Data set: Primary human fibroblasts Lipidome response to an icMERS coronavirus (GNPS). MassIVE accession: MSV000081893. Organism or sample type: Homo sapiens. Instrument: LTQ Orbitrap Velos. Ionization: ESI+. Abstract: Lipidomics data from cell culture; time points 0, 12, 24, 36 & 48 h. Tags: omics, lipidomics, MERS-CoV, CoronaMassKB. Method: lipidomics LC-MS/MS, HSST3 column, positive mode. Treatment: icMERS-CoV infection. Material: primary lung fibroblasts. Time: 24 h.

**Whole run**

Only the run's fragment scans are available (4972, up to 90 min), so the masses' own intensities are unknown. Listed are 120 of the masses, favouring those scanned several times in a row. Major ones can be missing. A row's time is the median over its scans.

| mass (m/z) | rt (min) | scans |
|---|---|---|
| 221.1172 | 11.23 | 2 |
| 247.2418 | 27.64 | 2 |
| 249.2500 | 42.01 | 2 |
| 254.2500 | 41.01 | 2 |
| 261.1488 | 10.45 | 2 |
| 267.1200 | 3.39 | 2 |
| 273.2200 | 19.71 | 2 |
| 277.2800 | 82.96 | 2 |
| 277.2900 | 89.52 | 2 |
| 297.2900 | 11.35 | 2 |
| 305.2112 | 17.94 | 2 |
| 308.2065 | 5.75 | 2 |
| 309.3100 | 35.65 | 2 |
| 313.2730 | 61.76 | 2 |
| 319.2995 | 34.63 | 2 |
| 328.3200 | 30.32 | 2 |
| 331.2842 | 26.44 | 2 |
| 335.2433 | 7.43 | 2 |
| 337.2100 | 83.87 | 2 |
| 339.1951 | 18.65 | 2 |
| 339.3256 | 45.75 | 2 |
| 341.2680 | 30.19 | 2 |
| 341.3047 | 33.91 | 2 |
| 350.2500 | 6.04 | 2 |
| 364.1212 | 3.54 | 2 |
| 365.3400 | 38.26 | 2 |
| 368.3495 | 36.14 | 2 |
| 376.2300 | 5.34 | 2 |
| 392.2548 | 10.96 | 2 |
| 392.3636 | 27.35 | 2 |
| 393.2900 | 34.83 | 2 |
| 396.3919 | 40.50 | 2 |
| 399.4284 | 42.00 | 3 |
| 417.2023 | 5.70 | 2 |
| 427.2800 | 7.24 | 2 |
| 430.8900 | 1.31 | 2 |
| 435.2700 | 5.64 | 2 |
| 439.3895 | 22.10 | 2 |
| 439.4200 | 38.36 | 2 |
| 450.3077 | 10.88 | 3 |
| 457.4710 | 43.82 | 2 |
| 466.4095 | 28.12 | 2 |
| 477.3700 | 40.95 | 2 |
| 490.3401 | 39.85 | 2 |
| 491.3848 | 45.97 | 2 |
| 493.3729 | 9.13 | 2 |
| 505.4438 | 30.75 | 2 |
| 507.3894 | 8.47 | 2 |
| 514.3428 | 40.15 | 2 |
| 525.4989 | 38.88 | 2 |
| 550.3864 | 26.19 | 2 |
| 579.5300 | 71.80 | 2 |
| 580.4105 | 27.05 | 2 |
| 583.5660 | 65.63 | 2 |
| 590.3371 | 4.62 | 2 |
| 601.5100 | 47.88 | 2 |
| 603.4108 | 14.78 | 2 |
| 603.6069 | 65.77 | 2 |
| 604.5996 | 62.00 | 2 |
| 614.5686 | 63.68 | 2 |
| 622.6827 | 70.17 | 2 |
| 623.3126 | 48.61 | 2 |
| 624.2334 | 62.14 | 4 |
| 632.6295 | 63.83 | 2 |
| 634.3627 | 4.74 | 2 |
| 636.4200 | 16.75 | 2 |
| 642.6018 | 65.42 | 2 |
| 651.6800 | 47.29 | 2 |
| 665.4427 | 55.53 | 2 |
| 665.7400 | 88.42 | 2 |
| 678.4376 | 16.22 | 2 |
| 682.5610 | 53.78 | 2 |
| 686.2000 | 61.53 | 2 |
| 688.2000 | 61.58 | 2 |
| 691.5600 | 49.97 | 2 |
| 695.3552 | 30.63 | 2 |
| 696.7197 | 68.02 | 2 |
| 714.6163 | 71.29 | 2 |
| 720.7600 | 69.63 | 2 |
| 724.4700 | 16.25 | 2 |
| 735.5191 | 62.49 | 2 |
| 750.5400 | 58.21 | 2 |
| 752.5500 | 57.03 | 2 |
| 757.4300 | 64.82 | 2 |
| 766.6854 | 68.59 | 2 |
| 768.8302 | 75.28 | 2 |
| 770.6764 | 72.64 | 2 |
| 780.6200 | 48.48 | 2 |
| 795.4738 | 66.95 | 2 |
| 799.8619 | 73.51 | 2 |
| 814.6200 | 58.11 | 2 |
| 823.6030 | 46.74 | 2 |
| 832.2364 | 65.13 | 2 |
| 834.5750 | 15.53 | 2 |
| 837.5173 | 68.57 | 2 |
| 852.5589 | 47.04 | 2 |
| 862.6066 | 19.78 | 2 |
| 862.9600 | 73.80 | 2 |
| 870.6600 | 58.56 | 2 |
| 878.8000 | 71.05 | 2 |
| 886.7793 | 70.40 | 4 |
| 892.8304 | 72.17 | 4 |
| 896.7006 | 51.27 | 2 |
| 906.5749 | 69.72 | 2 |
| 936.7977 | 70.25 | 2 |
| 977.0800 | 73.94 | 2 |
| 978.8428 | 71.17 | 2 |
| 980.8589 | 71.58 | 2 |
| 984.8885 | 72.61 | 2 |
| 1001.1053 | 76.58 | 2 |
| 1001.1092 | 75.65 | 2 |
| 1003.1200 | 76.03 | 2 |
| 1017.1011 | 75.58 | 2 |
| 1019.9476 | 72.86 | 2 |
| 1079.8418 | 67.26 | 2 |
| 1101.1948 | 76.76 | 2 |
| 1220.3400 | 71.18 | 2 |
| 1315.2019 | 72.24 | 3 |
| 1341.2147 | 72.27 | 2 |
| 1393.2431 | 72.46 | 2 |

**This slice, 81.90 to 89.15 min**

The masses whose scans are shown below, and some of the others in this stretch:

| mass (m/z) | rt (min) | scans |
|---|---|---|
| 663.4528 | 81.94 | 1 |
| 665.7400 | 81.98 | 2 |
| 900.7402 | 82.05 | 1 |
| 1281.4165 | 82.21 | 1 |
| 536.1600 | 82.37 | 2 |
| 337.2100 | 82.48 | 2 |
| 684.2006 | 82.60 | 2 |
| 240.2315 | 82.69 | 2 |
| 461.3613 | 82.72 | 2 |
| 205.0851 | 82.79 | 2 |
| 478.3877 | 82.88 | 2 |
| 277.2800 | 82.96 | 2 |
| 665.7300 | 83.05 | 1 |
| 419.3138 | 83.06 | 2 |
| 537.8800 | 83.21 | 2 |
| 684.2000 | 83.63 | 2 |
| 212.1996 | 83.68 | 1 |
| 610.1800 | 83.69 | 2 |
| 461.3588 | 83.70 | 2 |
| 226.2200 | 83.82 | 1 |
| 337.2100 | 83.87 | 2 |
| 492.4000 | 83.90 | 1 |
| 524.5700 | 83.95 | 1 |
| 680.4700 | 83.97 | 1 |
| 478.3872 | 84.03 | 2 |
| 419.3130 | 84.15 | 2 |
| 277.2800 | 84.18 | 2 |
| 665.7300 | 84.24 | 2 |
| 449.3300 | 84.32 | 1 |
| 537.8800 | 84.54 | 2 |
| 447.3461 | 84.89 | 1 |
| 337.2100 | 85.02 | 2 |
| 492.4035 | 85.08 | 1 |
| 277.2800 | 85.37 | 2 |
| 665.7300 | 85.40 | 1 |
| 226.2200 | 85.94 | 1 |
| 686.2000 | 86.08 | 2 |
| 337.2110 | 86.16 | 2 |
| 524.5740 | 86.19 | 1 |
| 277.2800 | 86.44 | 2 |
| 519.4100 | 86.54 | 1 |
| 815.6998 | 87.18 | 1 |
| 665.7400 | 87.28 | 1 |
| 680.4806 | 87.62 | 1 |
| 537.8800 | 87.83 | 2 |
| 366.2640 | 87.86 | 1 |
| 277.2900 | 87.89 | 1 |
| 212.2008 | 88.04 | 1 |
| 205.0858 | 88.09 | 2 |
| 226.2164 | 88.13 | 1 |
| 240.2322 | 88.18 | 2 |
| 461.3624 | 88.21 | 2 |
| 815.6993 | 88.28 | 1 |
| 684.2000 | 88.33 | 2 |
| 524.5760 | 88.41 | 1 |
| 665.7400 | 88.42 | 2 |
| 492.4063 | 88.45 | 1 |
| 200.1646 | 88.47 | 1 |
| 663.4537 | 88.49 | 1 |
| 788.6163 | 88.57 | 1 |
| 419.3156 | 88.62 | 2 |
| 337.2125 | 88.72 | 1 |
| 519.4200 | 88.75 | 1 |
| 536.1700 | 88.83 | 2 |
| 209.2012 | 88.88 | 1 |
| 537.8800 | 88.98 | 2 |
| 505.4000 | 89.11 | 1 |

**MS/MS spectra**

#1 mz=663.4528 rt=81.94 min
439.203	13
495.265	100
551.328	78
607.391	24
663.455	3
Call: Likely Tris(2,4-di-tert-butylphenyl)phosphate, CC(C)(C)c1ccc(OP(=O)(Oc2ccc(C(C)(C)C)cc2C(C)(C)C)Oc2ccc(C(C)(C)C)cc2C(C)(C)C)c(C(C)(C)C)c1 or a close isomer (C42H63O4P, [M+H]+).
Possible structures for C42H63O4P [M+H]+ (probability): Tris(2,4-di-tert-butylphenyl)phosphate, CC(C)(C)c1ccc(OP(=O)(Oc2ccc(C(C)(C)C)cc2C(C)(C)C)Oc2ccc(C(C)(C)C)cc2C(C)(C)C)c(C(C)(C)C)c1 (0.49) | tris(3,5-ditert-butylphenyl) phosphate, CC(C)(C)c1cc(OP(=O)(Oc2cc(C(C)(C)C)cc(C(C)(C)C)c2)Oc2cc(C(C)(C)C)cc(C(C)(C)C)c2)cc(C(C)(C)C)c1 (0.04) | something else (0.47)
Peak formulas, by exact mass: 439.203: C26H32O4P+ | 495.265: C30H40O4P+ | 551.328: C34H48O4P+ | 607.391: C38H56O4P+ | 663.455: C42H64O4P+ precursor

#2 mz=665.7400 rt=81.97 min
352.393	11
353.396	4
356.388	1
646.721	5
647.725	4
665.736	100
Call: Reads as inorganic or metal-containing ion. A better scan would help confirm this.

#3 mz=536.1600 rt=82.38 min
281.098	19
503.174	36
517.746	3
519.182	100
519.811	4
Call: Reads as siloxane background ion. A better scan would help confirm this.

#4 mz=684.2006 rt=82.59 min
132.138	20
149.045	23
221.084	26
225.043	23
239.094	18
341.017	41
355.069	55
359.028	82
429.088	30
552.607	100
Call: Reads as siloxane background ion.

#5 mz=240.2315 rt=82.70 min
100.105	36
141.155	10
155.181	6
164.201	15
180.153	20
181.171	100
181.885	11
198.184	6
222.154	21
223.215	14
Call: Best ion formula, uncertain: C15H30NO+. A better scan would help confirm this. Much of the strong signal is not assigned to this ion.

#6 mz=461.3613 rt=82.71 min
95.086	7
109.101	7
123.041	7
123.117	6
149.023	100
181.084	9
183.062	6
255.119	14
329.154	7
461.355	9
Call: C29H49O4+; most likely C29H48O4 as [M+H]+. No structure assigned. A better scan would help confirm this.
Possible structures for C29H48O4 [M+H]+ (probability): 1-O-decyl 2-O-undecyl benzene-1,2-dicarboxylate, CCCCCCCCCCCOC(=O)c1ccccc1C(=O)OCCCCCCCCCC (0.22) | CCCCCCCCCCCCCCOC(=O)c1ccccc1C(=O)OC(C(C)C)C(C)C (0.04) | 2-O-heptan-2-yl 1-O-tetradecyl benzene-1,2-dicarboxylate, CCCCCCCCCCCCCCOC(=O)c1ccccc1C(=O)OC(C)CCCCC (0.03) | 1-O-decyl 2-O-(9-methyldecyl) benzene-1,2-dicarboxylate, CCCCCCCCCCOC(=O)c1ccccc1C(=O)OCCCCCCCCC(C)C (0.03) | something else (0.68)
Peak formulas, by exact mass: 95.086: C7H11+ | 109.101: C8H13+ | 123.117: C9H15+ | 149.023: C8H5O3+

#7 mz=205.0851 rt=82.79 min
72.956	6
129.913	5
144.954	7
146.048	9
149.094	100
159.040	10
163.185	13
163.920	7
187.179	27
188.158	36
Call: Best ion formula, uncertain: C12H13O3+. A better scan would help confirm this. Much of the strong signal is not assigned to this ion.

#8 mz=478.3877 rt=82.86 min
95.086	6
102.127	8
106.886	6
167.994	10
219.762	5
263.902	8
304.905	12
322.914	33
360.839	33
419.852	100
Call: Best ion formula, uncertain: C29H52NO4+. A better scan would help confirm this. Much of the strong signal is not assigned to this ion.

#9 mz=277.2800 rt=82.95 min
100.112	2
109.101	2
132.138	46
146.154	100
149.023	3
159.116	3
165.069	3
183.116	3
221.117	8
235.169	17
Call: No annotation.

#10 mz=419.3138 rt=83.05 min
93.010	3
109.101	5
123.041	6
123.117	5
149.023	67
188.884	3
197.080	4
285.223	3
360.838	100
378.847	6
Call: Best ion formula, uncertain: C26H43O4+. A better scan would help confirm this.

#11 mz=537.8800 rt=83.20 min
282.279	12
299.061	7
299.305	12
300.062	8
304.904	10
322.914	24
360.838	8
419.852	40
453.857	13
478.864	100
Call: Reads as inorganic or metal-containing ion.

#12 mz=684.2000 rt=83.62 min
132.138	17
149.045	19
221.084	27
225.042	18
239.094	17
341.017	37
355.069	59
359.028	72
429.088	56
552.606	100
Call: Reads as siloxane background ion.

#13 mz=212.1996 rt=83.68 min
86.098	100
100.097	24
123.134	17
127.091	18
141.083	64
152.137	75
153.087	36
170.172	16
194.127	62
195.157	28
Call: Best ion formula, uncertain: C13H26NO+. A better scan would help confirm this. Much of the strong signal is not assigned to this ion.

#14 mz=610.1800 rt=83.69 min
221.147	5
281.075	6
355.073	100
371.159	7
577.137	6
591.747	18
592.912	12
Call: Reads as siloxane background ion. A better scan would help confirm this.

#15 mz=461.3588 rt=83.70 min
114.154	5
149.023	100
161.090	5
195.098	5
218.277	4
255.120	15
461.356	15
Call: C29H49O4+; most likely C29H48O4 as [M+H]+. No structure assigned. A better scan would help confirm this.
Possible structures for C29H48O4 [M+H]+ (probability): 1-O-decyl 2-O-undecyl benzene-1,2-dicarboxylate, CCCCCCCCCCCOC(=O)c1ccccc1C(=O)OCCCCCCCCCC (0.09) | 2-henicosoxycarbonylbenzoic acid, CCCCCCCCCCCCCCCCCCCCCOC(=O)c1ccccc1C(=O)O (0.05) | something else (0.86)
Peak formulas, by exact mass: 149.023: C8H5O3+

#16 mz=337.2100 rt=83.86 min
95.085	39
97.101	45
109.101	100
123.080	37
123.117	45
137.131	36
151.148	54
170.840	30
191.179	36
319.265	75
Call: Low-mass fragments fit 109.101 C8H13+, 97.101 C7H13+.

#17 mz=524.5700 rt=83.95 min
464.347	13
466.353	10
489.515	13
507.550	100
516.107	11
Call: Best ion formula, uncertain: C35H74NO+. A better scan would help confirm this.
Possible structures for C35H73NO [M+H]+ (probability): N-heptadecyl-N-octadecylhydroxylamine, CCCCCCCCCCCCCCCCCCN(O)CCCCCCCCCCCCCCCCC (0.07) | 18-(heptadecylamino)octadecan-7-ol, CCCCCCCCCCCCCCCCCNCCCCCCCCCCCC(O)CCCCCC (0.03) | something else (0.90)
Peak formulas, by exact mass: 507.550: C35H71O+

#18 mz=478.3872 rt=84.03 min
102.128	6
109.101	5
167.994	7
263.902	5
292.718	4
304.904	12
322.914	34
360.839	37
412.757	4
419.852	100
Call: Best ion formula, uncertain: C29H52NO4+. A better scan would help confirm this. Much of the strong signal is not assigned to this ion.

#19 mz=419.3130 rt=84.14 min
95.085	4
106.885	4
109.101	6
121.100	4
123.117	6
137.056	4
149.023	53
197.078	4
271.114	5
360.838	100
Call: Best ion formula, uncertain: C26H43O4+. A better scan would help confirm this. Much of the strong signal is not assigned to this ion.

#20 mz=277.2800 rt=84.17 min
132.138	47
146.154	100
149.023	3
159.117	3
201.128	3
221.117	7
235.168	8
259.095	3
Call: Unassigned.

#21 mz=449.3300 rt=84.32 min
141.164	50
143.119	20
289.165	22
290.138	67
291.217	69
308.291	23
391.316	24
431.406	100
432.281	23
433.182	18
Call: Low-mass fragments fit 143.119 C7H15N2O+, 141.164 C10H21+.

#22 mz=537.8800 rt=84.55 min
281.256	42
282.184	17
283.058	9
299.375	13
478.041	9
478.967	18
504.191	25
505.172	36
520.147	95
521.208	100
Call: Reads as inorganic or metal-containing ion. A better scan would help confirm this.

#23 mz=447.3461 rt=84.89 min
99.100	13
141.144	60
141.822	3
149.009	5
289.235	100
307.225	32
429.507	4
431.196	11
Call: Best ion formula, uncertain: C28H47O4+.
Peak formulas, by exact mass: 289.235: C16H33O4+ | 307.225: C19H31O3+

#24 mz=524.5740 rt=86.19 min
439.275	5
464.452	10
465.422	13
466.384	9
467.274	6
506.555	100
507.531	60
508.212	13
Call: Best ion formula, uncertain: C35H74NO+. A better scan would help confirm this.

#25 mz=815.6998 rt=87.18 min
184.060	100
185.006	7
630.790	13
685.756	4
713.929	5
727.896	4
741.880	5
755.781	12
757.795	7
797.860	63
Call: Best ion formula, uncertain: C47H96N2O6P+. A better scan would help confirm this.

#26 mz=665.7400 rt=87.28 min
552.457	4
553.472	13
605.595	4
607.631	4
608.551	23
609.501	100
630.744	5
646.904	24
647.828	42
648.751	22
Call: Reads as inorganic or metal-containing ion.

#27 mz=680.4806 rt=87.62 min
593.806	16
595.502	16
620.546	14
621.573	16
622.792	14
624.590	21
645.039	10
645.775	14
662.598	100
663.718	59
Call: Best ion formula, uncertain: C42H67NO4P+. Another ion of the same compound would help confirm this. Much of the strong signal is not assigned to this ion.

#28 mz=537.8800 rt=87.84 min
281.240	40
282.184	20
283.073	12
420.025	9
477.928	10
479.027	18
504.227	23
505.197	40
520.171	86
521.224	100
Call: Reads as inorganic or metal-containing ion. A better scan would help confirm this.

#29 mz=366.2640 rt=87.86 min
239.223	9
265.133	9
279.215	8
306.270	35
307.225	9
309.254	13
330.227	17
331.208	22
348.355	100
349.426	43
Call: Best ion formula, uncertain: C21H36NO4+. A better scan would help confirm this. Much of the strong signal is not assigned to this ion.

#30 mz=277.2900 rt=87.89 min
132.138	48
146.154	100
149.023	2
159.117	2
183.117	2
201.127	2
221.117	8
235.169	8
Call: No confident match or formula.

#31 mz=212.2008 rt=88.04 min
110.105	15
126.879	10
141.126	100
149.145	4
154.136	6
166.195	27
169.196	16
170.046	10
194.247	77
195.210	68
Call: Best ion formula, uncertain: C13H26NO+. Much of the strong signal is not assigned to this ion.

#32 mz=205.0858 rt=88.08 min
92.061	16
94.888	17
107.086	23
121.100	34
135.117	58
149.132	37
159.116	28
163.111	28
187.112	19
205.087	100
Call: Low-mass fragments fit 107.086 C8H11+.

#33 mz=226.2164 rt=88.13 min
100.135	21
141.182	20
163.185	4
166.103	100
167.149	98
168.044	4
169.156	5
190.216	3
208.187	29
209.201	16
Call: The ion is C14H28NO+. A better scan would help confirm this. Much of the strong signal is not assigned to this ion.

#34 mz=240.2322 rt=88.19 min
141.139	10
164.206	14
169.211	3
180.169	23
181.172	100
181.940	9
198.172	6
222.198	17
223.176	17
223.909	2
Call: Best ion formula, uncertain: C15H30NO+. A better scan would help confirm this. Much of the strong signal is not assigned to this ion.

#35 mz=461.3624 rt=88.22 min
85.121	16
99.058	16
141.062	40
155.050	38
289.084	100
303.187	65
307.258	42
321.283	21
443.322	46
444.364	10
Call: Best ion formula, uncertain: C29H49O4+. A better scan would help confirm this. Much of the strong signal is not assigned to this ion.

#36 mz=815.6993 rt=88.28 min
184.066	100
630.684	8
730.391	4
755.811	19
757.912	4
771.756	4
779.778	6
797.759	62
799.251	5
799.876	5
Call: Tentatively the lipid SM 42:1;O2 (C47H95N2O6P, [M+H]+). A better scan would help confirm this.
Peak formulas, by exact mass: 630.684: C44H88N+

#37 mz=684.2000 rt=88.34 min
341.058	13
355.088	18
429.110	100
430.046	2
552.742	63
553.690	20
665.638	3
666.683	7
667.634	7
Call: Reads as siloxane background ion. A better scan would help confirm this.

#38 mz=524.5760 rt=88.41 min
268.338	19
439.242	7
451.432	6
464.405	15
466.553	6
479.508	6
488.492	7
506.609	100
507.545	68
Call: Reads as inorganic or metal-containing ion. A better scan would help confirm this.

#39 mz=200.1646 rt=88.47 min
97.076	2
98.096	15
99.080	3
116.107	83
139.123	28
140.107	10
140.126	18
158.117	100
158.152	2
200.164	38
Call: C11H22NO2+; most likely C11H21NO2 as [M+H]+. No structure assigned.
Peak formulas, by exact mass: 98.096: C6H12N+ | 116.107: C6H14NO+ | 140.107: C8H14NO+ | 158.117: C8H16NO2+ | 200.164: C11H22NO2+ precursor

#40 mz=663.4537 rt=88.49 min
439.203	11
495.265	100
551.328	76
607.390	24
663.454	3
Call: Likely Tris(2,4-di-tert-butylphenyl)phosphate, CC(C)(C)c1ccc(OP(=O)(Oc2ccc(C(C)(C)C)cc2C(C)(C)C)Oc2ccc(C(C)(C)C)cc2C(C)(C)C)c(C(C)(C)C)c1 or a close isomer (C42H63O4P, [M+H]+).
Possible structures for C42H63O4P [M+H]+ (probability): Tris(2,4-di-tert-butylphenyl)phosphate, CC(C)(C)c1ccc(OP(=O)(Oc2ccc(C(C)(C)C)cc2C(C)(C)C)Oc2ccc(C(C)(C)C)cc2C(C)(C)C)c(C(C)(C)C)c1 (0.49) | tris(3,5-ditert-butylphenyl) phosphate, CC(C)(C)c1cc(OP(=O)(Oc2cc(C(C)(C)C)cc(C(C)(C)C)c2)Oc2cc(C(C)(C)C)cc(C(C)(C)C)c2)cc(C(C)(C)C)c1 (0.04) | something else (0.47)
Peak formulas, by exact mass: 439.203: C26H32O4P+ | 495.265: C30H40O4P+ | 551.328: C34H48O4P+ | 607.390: C38H56O4P+ | 663.454: C42H64O4P+ precursor

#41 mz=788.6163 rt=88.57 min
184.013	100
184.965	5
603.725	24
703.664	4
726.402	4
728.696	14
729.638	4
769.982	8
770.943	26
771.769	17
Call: Best ion formula, uncertain: C44H87NO8P+.

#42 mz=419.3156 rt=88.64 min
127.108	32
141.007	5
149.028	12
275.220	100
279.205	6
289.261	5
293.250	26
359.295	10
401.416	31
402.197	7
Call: C26H43O4+; most likely C26H42O4 as [M+H]+. No structure assigned. A better scan would help confirm this.
Peak formulas, by exact mass: 275.220: C15H31O4+ | 293.250: C19H33O2+ | 359.295: C24H39O2+

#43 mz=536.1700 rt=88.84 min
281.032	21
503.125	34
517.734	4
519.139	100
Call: Reads as siloxane background ion. A better scan would help confirm this.

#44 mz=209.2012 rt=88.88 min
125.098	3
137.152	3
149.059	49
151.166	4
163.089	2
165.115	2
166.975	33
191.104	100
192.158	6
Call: The ion is C13H25N2+. A better scan would help confirm this. Much of the strong signal is not assigned to this ion.

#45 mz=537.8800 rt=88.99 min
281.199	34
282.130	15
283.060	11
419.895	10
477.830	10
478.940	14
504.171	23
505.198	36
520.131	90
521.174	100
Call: Reads as inorganic or metal-containing ion. A better scan would help confirm this.

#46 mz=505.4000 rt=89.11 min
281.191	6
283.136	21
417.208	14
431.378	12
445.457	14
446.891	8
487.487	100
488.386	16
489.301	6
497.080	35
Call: Best ion formula, uncertain: C30H53N2O4+. A better scan would help confirm this. Much of the strong signal is not assigned to this ion.

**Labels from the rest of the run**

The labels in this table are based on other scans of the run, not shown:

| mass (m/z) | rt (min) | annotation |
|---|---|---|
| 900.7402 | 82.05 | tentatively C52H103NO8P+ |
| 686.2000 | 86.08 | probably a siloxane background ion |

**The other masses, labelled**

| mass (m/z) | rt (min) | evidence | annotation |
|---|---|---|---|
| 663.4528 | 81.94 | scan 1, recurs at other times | likely Tris(2,4-di-tert-butylphenyl)phosphate or an isomer, C42H63O4P [M+H]+, usually a lab contaminant (perhaps background, or a peak's tail) |
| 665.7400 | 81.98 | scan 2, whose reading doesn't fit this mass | no label |
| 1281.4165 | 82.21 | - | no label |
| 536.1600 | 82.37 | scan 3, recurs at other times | probably a siloxane background ion (perhaps background, or a peak's tail) |
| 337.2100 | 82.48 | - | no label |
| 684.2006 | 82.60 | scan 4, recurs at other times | probably a siloxane background ion (perhaps background, or a peak's tail) |
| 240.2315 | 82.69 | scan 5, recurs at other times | tentatively C15H30NO+ (the spectrum may be mixed) (perhaps background, or a peak's tail) |
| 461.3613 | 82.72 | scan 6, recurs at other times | probably C29H48O4 [M+H]+ (perhaps background, or a peak's tail) |
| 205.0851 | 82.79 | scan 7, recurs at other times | tentatively C12H13O3+ (the spectrum may be mixed) (perhaps background, or a peak's tail) |
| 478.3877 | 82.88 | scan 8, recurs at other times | tentatively C29H52NO4+ (the spectrum may be mixed) (perhaps background, or a peak's tail) |
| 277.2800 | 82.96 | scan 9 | no label |
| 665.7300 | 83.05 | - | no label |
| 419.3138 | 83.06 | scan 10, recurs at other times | tentatively C26H43O4+ (perhaps background, or a peak's tail) |
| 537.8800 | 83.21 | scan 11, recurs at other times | probably an inorganic or metal-containing ion (perhaps background, or a peak's tail) |
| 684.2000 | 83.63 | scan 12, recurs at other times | probably a siloxane background ion (perhaps background, or a peak's tail) |
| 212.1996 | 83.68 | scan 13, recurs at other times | tentatively C13H26NO+ (the spectrum may be mixed) (perhaps background, or a peak's tail) |
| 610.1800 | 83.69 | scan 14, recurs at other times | probably a siloxane background ion (perhaps background, or a peak's tail) |
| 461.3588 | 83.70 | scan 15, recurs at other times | probably C29H48O4 [M+H]+ (perhaps background, or a peak's tail) |
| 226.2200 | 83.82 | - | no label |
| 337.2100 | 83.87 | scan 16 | no label |
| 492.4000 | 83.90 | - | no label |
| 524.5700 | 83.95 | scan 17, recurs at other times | tentatively C35H74NO+ (perhaps background, or a peak's tail) |
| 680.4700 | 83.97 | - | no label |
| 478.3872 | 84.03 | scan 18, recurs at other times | tentatively C29H52NO4+ (the spectrum may be mixed) (perhaps background, or a peak's tail) |
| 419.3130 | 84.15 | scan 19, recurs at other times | tentatively C26H43O4+ (the spectrum may be mixed) (perhaps background, or a peak's tail) |
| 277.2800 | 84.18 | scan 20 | no label |
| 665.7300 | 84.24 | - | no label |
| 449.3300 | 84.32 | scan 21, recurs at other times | no label (perhaps background, or a peak's tail) |
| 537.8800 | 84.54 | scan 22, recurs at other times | probably an inorganic or metal-containing ion (perhaps background, or a peak's tail) |
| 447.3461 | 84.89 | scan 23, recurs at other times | tentatively C28H47O4+ (perhaps background, or a peak's tail) |
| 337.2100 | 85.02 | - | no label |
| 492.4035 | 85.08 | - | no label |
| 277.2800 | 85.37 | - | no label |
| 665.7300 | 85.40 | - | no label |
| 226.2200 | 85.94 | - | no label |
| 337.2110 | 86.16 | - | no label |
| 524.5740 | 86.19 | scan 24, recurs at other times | tentatively C35H74NO+ (perhaps background, or a peak's tail) |
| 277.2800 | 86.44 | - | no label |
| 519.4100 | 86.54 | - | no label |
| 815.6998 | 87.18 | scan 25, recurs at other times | tentatively C47H96N2O6P+ (perhaps background, or a peak's tail) |
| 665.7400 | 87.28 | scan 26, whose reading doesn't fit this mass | no label |
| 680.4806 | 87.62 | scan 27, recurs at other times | tentatively C42H67NO4P+ (the spectrum may be mixed) (perhaps background, or a peak's tail) |
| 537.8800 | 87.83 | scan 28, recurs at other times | probably an inorganic or metal-containing ion (perhaps background, or a peak's tail) |
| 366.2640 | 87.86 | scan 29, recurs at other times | tentatively C21H36NO4+ (the spectrum may be mixed) (perhaps background, or a peak's tail) |
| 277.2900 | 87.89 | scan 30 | no label |
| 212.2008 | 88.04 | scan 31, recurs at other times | tentatively C13H26NO+ (the spectrum may be mixed) (perhaps background, or a peak's tail) |
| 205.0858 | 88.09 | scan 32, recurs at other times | no label (perhaps background, or a peak's tail) |
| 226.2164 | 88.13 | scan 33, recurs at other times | probably C14H28NO+ (the spectrum may be mixed) (perhaps background, or a peak's tail) |
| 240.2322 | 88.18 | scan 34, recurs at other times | tentatively C15H30NO+ (the spectrum may be mixed) (perhaps background, or a peak's tail) |
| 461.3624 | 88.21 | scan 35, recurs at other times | tentatively C29H49O4+ (the spectrum may be mixed) (perhaps background, or a peak's tail) |
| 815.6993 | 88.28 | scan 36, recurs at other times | tentatively SM 42:1;O2, C47H95N2O6P [M+H]+ (perhaps background, or a peak's tail) |
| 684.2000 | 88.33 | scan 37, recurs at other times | probably a siloxane background ion (perhaps background, or a peak's tail) |
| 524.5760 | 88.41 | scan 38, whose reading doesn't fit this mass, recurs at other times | no label (perhaps background, or a peak's tail) |
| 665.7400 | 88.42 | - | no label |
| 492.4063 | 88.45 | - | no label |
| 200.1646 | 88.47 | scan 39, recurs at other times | probably C11H21NO2 [M+H]+ (perhaps background, or a peak's tail) |
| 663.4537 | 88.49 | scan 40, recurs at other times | likely Tris(2,4-di-tert-butylphenyl)phosphate or an isomer, C42H63O4P [M+H]+, usually a lab contaminant (perhaps background, or a peak's tail) |
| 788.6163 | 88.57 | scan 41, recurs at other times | tentatively C44H87NO8P+ (perhaps background, or a peak's tail) |
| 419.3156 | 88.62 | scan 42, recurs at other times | probably C26H42O4 [M+H]+ (perhaps background, or a peak's tail) |
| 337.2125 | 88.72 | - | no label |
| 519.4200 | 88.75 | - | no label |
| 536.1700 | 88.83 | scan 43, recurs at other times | probably a siloxane background ion (perhaps background, or a peak's tail) |
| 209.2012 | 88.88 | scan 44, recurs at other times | probably C13H25N2+ (the spectrum may be mixed) (perhaps background, or a peak's tail) |
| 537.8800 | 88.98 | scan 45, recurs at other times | probably an inorganic or metal-containing ion (perhaps background, or a peak's tail) |
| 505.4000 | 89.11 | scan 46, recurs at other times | tentatively C30H53N2O4+ (the spectrum may be mixed) (perhaps background, or a peak's tail) |